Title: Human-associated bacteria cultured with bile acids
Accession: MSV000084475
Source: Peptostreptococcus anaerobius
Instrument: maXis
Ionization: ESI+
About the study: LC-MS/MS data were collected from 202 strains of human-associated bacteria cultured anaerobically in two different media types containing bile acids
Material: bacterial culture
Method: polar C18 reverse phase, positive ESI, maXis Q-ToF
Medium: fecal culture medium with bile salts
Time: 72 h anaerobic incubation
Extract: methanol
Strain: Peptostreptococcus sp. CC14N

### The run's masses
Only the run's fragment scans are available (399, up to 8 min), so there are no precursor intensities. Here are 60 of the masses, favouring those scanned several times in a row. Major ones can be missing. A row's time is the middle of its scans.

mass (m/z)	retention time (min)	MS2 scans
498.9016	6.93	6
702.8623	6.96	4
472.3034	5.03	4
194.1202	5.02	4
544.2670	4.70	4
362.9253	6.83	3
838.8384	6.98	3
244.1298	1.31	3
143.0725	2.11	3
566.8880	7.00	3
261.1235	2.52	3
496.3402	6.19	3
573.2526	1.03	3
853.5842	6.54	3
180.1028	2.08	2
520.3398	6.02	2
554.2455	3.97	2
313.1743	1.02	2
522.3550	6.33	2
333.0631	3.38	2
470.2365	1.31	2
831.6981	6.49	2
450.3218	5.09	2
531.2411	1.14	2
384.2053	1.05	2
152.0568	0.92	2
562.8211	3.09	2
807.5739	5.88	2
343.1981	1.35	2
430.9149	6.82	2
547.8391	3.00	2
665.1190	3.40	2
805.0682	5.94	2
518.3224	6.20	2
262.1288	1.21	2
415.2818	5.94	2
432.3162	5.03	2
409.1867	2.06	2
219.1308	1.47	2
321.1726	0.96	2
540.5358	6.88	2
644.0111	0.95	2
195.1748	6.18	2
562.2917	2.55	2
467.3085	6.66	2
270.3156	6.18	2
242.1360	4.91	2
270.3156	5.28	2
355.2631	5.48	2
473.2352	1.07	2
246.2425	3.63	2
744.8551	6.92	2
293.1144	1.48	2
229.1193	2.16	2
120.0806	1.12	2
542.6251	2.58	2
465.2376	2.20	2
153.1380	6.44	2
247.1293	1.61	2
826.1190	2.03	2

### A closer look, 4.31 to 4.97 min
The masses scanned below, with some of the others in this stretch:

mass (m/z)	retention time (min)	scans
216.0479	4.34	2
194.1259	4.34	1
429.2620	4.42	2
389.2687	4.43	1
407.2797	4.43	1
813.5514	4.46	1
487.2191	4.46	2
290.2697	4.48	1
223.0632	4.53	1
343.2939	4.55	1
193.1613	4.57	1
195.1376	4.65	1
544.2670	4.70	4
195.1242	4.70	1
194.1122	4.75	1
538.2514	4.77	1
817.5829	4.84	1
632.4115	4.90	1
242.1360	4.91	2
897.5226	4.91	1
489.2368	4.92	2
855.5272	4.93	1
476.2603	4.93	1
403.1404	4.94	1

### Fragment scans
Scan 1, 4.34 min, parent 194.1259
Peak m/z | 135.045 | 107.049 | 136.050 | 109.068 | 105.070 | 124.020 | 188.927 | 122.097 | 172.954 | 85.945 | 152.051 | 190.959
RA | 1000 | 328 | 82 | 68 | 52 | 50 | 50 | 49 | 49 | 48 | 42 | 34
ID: Best ion formula, uncertain: C12H17O2+. The selected precursor is its M+1 isotope peak. (p = 0.86)

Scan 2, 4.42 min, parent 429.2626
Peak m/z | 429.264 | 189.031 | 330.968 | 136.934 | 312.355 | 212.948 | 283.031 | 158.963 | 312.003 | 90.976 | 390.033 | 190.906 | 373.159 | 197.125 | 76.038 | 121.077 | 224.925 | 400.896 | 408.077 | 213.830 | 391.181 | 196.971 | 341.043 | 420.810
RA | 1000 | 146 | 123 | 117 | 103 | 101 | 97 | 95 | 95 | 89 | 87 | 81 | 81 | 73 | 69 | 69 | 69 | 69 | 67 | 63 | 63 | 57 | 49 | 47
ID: Ion formula C24H38NaO5+; adduct and structure open. A better scan would help confirm this.

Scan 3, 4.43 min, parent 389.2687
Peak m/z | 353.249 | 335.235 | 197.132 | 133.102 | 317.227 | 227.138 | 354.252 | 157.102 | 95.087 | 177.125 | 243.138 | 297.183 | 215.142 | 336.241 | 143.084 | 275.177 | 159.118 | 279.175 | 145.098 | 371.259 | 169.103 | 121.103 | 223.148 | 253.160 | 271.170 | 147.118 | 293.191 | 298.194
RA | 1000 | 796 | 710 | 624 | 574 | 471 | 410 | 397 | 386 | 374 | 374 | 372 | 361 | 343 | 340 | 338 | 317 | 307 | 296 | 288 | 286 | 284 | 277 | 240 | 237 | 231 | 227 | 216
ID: Ion formula C24H37O4+; adduct and structure open.

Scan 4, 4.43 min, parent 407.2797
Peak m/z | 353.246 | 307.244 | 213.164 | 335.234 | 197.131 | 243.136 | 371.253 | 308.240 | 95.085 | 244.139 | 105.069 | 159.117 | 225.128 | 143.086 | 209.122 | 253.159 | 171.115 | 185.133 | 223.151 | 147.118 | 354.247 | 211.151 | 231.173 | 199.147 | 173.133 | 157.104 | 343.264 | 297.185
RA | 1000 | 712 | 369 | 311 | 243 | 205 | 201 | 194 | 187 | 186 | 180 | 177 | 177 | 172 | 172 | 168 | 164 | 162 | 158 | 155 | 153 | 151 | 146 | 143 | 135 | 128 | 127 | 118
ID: Tentatively 3-alpha-7-beta-12-keto, CC(CCC(=O)O)C1CCC2C3C(O)CC4CC(O)CCC4(C)C3CC(=O)C12C (C24H38O5, [M+H]+).

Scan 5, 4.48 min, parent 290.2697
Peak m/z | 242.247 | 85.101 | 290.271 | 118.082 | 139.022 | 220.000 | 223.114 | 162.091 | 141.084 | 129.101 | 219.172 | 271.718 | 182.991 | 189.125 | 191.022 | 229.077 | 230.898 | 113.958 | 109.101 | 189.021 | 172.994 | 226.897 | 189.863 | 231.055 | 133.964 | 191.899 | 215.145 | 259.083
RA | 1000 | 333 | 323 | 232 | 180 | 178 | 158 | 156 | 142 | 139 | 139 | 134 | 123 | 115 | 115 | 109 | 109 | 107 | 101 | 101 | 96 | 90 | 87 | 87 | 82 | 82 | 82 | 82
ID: Best ion formula, uncertain: C16H36NO3+. Much of the strong signal is not assigned to this ion.

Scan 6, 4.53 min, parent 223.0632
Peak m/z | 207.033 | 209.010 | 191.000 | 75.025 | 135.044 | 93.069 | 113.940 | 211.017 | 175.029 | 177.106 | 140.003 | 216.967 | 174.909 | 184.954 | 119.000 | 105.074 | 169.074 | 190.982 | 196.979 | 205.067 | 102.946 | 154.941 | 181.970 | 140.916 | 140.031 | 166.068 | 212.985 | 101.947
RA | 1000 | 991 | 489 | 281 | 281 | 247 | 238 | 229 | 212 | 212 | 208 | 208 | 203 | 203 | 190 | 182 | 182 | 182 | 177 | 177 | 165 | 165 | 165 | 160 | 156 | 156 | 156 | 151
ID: Best ion formula, uncertain: C9H19S3+. A better scan would help confirm this. Much of the strong signal is not assigned to this ion.

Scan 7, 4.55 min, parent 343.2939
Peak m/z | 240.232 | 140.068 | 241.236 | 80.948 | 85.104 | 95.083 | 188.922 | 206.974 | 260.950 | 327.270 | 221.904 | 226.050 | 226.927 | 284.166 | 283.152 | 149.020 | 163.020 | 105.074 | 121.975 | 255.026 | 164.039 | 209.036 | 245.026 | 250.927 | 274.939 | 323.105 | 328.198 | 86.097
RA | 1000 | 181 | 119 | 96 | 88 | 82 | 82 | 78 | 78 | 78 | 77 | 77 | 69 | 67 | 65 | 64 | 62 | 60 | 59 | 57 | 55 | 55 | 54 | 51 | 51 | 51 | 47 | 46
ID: Best ion formula, uncertain: C19H39N2O3+. (p = 0.58).
Annotated peaks: 86.097 = C5H12N+; 240.232 = C15H30NO+

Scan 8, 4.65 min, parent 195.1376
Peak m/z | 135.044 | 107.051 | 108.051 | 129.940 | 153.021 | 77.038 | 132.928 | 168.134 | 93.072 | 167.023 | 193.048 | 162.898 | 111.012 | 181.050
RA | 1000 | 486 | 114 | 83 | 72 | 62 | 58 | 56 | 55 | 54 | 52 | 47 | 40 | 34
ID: Best ion formula, uncertain: C12H19O2+. A better scan would help confirm this. Much of the strong signal is not assigned to this ion.

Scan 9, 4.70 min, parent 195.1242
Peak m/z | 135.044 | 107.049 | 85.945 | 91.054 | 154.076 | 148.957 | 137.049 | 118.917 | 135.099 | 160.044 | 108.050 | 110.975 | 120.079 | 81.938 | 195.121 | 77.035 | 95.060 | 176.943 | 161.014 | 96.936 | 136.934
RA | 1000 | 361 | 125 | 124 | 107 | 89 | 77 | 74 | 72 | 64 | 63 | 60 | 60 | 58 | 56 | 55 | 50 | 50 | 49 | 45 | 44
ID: Low-mass fragments fit 95.060 C5H7N2+.

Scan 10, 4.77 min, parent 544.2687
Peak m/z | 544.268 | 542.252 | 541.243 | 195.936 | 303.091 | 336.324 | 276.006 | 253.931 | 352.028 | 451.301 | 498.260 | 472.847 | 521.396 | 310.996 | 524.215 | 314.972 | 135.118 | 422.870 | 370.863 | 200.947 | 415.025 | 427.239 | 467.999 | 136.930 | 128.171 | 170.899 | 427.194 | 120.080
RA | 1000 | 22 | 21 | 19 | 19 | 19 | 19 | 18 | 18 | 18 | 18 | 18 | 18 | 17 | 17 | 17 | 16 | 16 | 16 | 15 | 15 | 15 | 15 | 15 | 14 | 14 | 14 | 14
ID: Best ion formula, uncertain: C31H39NNaO6+. A better scan would help confirm this.

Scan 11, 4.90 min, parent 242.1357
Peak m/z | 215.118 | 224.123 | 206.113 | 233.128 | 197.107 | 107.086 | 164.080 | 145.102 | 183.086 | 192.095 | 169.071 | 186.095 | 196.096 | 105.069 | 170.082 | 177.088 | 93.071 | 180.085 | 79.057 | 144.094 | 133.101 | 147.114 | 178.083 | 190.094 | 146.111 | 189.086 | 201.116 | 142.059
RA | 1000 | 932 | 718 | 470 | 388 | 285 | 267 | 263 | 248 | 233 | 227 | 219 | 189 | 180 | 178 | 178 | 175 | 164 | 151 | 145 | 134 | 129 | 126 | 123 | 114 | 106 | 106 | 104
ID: Unassigned.

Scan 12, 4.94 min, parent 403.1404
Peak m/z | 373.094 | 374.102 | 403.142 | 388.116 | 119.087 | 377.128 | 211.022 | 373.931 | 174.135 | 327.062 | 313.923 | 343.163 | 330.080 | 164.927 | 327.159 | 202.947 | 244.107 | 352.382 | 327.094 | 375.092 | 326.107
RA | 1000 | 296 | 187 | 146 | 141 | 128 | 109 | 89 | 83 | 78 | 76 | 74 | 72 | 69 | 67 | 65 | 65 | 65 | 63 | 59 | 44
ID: Tentatively Nobiletin, COc1ccc(-c2cc(=O)c3c(OC)c(OC)c(OC)c(OC)c3o2)cc1OC or a related isomer (C21H22O8, [M+H]+). (p = 0.56). Likely class: Flavonoids.
Candidates for C21H22O8 [M+H]+, with the chance of each: Nobiletin, COc1ccc(-c2cc(=O)c3c(OC)c(OC)c(OC)c(OC)c3o2)cc1OC (23%); not listed (77%)
Annotated peaks: 119.087 = C9H11+; 373.094 = C19H17O8+; 374.102 = C19H18O8+•; 388.116 = C20H20O8+•; 403.142 = C21H23O8+ (precursor)

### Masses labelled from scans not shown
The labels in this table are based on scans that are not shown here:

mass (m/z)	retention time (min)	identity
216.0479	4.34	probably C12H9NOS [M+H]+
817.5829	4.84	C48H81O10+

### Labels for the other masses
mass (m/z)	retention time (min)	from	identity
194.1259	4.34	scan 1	perhaps an isotope peak of C12H17O2+
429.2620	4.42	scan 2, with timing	probably [M+Na]+ of the molecule that gives 407.2797 (tentatively 3-alpha-7-beta-12-keto)
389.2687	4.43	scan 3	probably C24H37O4+
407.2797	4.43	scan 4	tentatively 3-alpha-7-beta-12-keto, C24H38O5 [M+H]+
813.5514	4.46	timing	probably [2M+H]+ of the molecule that gives 407.2797 (tentatively 3-alpha-7-beta-12-keto)
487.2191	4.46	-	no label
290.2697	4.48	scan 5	tentatively C16H36NO3+ (the spectrum may be mixed)
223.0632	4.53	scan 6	tentatively C9H19S3+ (the spectrum may be mixed)
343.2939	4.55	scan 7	tentatively C19H39N2O3+
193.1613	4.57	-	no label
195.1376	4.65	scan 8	tentatively C12H19O2+ (the spectrum may be mixed)
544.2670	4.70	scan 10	tentatively C31H39NNaO6+
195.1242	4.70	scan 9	no label
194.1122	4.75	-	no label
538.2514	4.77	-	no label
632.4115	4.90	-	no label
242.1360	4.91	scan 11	no label
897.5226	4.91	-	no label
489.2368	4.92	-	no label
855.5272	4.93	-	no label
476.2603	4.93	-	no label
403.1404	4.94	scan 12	tentatively Nobiletin or an isomer, C21H22O8 [M+H]+

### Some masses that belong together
- At 4.43 min, 3 masses probably come from one molecule, tentatively 3-alpha-7-beta-12-keto (C24H38O5): 407.2797 [M+H]+, 429.2620 [M+Na]+ and 813.5514 [2M+H]+.